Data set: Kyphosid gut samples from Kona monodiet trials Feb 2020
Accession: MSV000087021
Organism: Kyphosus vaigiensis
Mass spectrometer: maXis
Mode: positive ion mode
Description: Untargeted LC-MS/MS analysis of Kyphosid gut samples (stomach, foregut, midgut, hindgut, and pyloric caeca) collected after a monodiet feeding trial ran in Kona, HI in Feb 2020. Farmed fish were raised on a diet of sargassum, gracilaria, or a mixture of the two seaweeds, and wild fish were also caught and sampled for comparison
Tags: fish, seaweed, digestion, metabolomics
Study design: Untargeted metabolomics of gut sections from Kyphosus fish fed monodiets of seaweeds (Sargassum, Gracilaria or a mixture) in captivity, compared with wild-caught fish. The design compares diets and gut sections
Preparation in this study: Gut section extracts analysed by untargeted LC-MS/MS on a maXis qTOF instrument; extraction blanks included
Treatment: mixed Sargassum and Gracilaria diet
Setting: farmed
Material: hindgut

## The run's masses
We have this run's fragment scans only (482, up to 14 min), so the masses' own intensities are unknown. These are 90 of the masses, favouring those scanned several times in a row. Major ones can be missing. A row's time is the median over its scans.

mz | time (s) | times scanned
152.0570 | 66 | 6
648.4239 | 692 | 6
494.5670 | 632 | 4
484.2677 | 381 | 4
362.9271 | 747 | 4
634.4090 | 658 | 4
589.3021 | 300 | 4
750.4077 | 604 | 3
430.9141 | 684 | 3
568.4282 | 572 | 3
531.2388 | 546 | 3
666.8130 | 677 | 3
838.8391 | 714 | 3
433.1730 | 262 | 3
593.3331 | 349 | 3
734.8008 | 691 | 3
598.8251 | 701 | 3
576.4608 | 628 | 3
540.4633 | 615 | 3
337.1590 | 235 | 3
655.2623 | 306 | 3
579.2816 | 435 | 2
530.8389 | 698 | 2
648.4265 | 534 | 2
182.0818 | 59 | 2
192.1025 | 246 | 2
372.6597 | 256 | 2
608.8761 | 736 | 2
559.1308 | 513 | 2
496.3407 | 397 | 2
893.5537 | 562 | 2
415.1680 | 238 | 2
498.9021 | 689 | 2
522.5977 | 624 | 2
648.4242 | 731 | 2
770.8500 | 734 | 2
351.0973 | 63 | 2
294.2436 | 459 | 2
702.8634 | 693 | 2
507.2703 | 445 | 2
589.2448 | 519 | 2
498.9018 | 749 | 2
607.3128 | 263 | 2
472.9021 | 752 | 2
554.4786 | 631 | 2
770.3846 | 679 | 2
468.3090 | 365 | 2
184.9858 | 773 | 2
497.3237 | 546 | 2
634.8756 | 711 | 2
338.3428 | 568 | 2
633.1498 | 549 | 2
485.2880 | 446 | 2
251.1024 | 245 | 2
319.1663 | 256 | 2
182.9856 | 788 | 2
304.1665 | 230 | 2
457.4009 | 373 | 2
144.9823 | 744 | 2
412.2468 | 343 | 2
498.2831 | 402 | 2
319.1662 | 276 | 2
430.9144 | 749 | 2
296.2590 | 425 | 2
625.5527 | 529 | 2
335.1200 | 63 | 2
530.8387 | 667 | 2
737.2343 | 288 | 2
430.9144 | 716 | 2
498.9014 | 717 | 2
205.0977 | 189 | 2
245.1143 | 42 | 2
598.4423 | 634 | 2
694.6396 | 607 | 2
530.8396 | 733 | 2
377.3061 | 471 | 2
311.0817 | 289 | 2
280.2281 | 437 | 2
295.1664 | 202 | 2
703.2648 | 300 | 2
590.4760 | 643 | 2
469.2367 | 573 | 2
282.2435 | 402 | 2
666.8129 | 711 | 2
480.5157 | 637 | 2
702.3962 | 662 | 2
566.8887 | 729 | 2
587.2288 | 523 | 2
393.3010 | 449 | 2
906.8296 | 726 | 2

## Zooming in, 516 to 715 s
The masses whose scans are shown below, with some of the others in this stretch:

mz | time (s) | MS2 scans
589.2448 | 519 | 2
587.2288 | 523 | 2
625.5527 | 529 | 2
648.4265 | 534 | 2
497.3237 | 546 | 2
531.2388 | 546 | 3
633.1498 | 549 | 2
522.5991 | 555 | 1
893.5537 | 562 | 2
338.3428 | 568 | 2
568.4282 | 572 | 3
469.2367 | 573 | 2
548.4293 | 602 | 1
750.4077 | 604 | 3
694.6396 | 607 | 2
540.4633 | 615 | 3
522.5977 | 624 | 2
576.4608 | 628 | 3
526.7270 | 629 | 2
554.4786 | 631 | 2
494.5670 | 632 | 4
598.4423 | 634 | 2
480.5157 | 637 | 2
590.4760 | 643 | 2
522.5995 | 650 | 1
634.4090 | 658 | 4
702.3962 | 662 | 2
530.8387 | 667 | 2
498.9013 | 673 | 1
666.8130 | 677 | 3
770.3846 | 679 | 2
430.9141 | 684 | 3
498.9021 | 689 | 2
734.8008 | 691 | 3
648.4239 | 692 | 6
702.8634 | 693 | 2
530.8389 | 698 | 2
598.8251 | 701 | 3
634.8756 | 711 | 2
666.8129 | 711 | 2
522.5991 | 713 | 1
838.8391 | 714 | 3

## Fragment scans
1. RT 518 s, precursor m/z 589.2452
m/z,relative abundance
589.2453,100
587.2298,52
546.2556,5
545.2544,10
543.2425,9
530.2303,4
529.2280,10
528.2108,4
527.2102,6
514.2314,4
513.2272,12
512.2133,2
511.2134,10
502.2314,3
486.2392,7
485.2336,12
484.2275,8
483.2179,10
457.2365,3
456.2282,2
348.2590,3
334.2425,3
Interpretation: Ion formula probably C35H33N4O5+.

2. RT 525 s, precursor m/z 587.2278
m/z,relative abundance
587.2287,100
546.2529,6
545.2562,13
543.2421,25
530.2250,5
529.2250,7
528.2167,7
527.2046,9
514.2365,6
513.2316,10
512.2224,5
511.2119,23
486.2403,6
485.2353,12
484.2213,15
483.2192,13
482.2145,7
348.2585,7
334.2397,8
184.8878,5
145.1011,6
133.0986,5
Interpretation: Precursor loses C2H4O2 to 527.2046. Low-mass fragments fit 145.1011 C11H13+.

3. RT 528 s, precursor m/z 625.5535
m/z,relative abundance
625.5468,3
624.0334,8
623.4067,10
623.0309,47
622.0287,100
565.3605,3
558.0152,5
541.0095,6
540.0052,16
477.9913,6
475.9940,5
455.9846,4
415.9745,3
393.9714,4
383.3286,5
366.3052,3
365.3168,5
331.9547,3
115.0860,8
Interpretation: Ion formula C37H73N2O5+; adduct and structure open. Some main peaks are unassigned, so the spectrum may be mixed.

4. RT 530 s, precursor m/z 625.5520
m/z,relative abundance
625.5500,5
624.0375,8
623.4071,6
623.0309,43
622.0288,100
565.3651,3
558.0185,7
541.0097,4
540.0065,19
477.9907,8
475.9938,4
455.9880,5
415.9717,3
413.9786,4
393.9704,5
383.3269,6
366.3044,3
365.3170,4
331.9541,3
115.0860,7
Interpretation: Ion formula C37H73N2O5+; adduct and structure open. Some main peaks are unassigned, so the spectrum may be mixed.

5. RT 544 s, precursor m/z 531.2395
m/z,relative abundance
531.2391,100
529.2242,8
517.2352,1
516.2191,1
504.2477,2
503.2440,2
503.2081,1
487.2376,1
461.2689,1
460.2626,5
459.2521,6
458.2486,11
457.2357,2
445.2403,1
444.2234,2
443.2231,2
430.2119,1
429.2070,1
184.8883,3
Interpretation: Ion formula probably C33H31N4O3+.

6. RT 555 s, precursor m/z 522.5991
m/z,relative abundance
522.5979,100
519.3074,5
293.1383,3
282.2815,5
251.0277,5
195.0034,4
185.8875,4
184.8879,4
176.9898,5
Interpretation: Ion formula probably C36H76N+.

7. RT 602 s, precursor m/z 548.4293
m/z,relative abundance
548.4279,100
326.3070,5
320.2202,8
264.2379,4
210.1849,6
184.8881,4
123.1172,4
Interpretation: Ion C31H59NNaO5+, likely [M+Na]+ of C31H59NO5; structure open. (p = 0.87). Likely class: Carboxylic acids and derivatives. This ion alone may not settle the call.
Peaks:
123.1172 = C9H15+
210.1849 = C13H24NO+
320.2202 = C17H31NNaO3+
326.3070 = C20H40NO2+
548.4279 = C31H59NNaO5+ precursor

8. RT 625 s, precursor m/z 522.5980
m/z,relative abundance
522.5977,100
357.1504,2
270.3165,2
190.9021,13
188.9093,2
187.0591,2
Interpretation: Ion formula probably C36H76N+.

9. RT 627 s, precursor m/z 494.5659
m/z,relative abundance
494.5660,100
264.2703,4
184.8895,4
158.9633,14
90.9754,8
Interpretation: Ion formula probably C34H72N+. This scan alone may not settle the call.

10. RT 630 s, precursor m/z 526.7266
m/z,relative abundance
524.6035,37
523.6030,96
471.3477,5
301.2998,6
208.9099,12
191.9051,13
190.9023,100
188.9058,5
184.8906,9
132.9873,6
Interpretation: Likely inorganic or metal-containing ion. (p = 0.80)

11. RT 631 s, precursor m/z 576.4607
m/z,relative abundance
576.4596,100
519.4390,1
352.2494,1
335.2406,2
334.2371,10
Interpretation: Ion C33H63NNaO5+, likely [M+Na]+ of C33H63NO5; structure open. (p = 0.98). Likely class: Carboxylic acids and derivatives.
Chance of each structure for C33H63NO5 [M+Na]+:
Topostin B-553, CCCCCCCCCCCCCC(CC(=O)NCC(=O)O)OC(=O)CCCCCCCCCCCC(C)C (29%)
NAGly 15:0/16:0, CCCCCCCCCCCCCCC(=O)OC(CCCCCCCC)CCCCCCC(=O)NCC(=O)O (26%)
CC(C)CCCCCCCCCCCC(=O)OC(CCCCCCCCCCC(C)C)CC(=O)NCC(=O)O (8%)
CC(C)CCCCCCCCCCCC(CC(=O)NCC(=O)O)OC(=O)CCCCCCCCCCC(C)C (5%)
something else (32%)
Peaks:
334.2371 = C18H33NNaO3+
352.2494 = C20H34NO4+
576.4596 = C33H63NNaO5+ precursor

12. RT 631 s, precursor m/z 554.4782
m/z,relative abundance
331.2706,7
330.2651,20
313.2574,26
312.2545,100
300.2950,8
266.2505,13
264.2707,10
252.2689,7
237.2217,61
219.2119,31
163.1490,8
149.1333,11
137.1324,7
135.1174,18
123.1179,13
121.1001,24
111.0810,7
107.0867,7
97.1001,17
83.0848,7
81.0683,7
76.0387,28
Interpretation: Appears at about the same time as scan 11, and together they fit one molecule, C33H63NO5, as [M+Na]+ there and [M+H]+ here. Tentatively CC(C)CCCCCCCCCCCC(=O)OC(CCCCCCCCCCC(C)C)CC(=O)NCC(=O)O or a related isomer (C33H63NO5, [M+H]+). (p = 0.52). Likely class: Carboxylic acids and derivatives.
Chance of each structure for C33H63NO5 [M+H]+:
CC(C)CCCCCCCCCCCC(=O)OC(CCCCCCCCCCC(C)C)CC(=O)NCC(=O)O (11%)
Topostin B-553, CCCCCCCCCCCCCC(CC(=O)NCC(=O)O)OC(=O)CCCCCCCCCCCC(C)C (8%)
something else (81%)
Peaks:
76.0387 = C2H6NO2+
83.0848 = C6H11+
111.0810 = C7H11O+
121.1001 = C9H13+
135.1174 = C10H15+
137.1324 = C10H17+
149.1333 = C11H17+
163.1490 = C12H19+
219.2119 = C16H27+
237.2217 = C16H29O+
252.2689 = C17H34N+
312.2545 = C18H34NO3+
330.2651 = C18H36NO4+

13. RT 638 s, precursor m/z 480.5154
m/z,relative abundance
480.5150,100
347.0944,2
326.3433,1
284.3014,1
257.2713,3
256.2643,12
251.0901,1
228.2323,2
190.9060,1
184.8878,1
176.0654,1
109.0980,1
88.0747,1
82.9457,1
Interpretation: Tentatively N-hexadecylhexadecanamide, CCCCCCCCCCCCCCCCNC(=O)CCCCCCCCCCCCCCC or a related isomer (C32H65NO, [M+H]+). (p = 0.51).
Peaks:
88.0747 = C4H10NO+
228.2323 = C14H30NO+
256.2643 = C16H34NO+
326.3433 = C21H44NO+
480.5150 = C32H66NO+ precursor

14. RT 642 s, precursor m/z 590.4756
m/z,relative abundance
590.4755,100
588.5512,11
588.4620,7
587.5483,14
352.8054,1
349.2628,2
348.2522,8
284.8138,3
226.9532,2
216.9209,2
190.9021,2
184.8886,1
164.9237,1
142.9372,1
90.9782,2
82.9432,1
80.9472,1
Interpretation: Ion formula probably C34H65NNaO5+.

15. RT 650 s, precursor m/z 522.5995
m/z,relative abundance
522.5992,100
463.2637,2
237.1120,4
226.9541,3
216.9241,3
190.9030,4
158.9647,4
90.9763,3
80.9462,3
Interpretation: Likely inorganic or metal-containing ion. (p = 0.80)

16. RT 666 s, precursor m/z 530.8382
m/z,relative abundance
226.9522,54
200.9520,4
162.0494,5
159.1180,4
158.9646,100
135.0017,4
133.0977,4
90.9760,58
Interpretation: Probably not a sample metabolite as such: salt cluster ion, C5H9O12Cl2Na7K+. (p = 0.85)

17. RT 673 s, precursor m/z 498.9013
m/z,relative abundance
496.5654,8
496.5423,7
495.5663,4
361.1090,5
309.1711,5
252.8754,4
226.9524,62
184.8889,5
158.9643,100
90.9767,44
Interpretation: Likely salt cluster ion. (p = 0.96)

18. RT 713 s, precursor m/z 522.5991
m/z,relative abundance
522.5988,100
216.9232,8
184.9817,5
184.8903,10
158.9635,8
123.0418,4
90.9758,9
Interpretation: Likely inorganic or metal-containing ion. (p = 0.80)

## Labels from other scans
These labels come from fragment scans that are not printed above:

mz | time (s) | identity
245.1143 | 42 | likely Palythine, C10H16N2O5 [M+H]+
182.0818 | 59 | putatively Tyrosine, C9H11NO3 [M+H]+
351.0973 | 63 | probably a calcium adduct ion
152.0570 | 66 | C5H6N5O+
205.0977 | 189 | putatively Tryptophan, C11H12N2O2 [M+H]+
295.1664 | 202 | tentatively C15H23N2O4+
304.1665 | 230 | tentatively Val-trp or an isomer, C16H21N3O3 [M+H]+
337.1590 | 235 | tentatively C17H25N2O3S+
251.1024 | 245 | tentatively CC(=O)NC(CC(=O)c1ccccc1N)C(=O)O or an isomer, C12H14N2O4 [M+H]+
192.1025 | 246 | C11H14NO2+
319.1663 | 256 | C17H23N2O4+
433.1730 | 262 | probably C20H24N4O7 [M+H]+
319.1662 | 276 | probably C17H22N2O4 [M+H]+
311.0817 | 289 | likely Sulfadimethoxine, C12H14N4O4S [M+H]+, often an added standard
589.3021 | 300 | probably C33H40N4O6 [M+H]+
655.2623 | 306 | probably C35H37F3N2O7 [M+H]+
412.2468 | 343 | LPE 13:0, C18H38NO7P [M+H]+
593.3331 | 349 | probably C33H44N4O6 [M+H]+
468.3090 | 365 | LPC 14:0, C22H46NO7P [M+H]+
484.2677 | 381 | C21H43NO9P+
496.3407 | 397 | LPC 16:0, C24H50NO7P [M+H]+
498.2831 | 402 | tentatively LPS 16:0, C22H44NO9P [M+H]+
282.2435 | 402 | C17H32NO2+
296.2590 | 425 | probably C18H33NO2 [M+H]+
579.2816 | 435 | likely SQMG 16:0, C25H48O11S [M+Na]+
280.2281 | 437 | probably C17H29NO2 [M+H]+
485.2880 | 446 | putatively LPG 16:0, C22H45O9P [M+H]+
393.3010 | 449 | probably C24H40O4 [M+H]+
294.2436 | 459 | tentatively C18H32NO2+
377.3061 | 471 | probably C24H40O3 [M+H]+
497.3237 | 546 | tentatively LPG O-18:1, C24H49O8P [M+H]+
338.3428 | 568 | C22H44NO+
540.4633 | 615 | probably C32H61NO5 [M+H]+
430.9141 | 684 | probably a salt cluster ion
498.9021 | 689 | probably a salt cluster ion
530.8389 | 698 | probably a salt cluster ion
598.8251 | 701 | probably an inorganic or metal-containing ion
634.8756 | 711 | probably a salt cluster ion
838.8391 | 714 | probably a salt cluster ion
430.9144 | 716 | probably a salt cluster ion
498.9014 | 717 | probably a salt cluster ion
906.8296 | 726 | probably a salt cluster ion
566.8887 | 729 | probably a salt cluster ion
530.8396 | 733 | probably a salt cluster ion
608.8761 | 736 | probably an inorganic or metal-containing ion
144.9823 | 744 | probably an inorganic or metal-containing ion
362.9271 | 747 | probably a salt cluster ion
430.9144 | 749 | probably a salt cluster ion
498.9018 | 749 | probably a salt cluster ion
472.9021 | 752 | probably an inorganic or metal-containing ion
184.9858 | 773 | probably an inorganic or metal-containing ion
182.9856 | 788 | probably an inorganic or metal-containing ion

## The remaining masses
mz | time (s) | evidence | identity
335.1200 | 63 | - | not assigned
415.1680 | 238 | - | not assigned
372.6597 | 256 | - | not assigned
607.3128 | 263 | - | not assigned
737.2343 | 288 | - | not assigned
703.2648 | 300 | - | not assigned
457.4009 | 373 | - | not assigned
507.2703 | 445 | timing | probably [M+Na]+ of the molecule that gives 485.2880 (putatively LPG 16:0)
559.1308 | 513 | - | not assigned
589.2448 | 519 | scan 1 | tentatively C35H33N4O5+
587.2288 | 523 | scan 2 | not assigned
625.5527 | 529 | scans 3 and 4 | probably C37H73N2O5+ (the spectrum may be mixed)
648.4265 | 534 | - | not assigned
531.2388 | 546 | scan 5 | tentatively C33H31N4O3+
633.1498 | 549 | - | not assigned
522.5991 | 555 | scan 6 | tentatively C36H76N+
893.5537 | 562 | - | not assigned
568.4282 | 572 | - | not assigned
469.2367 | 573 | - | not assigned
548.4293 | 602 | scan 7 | probably C31H59NO5 [M+Na]+
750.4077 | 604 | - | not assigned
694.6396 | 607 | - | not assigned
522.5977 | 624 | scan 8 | tentatively C36H76N+
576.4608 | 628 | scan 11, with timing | probably [M+Na]+ of the molecule that gives 554.4786 (C33H63NO5)
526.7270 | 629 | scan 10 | probably an inorganic or metal-containing ion
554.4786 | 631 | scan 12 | tentatively CC(C)CCCCCCCCCCCC(=O)OC(CCCCCCCCCCC(C)C)CC(=O)NCC(=O)O or an isomer, C33H63NO5 [M+H]+
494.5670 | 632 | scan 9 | tentatively C34H72N+
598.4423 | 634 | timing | probably [M+2Na-H]+ of the molecule that gives 554.4786 (C33H63NO5)
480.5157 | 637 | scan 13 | tentatively N-hexadecylhexadecanamide or an isomer, C32H65NO [M+H]+, usually a lab contaminant
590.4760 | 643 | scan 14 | tentatively C34H65NNaO5+
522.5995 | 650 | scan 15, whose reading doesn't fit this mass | not assigned
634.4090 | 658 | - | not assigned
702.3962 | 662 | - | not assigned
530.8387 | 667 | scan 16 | probably a salt cluster ion
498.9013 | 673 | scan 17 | probably a salt cluster ion
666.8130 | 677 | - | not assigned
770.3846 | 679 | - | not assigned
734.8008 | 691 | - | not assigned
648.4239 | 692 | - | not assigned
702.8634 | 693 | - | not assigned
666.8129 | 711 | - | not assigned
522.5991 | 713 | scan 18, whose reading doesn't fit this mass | not assigned
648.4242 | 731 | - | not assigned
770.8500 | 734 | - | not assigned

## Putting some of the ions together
- At 446 s, 2 masses probably come from one molecule, putatively LPG 16:0 (C22H45O9P): 485.2880 [M+H]+ and 507.2703 [M+Na]+.
- At 631 s, 3 masses probably come from one molecule, tentatively CC(C)CCCCCCCCCCCC(=O)OC(CCCCCCCCCCC(C)C)CC(=O)NCC(=O)O or an isomer (C33H63NO5): 554.4786 [M+H]+, 576.4608 [M+Na]+ and 598.4423 [M+2Na-H]+.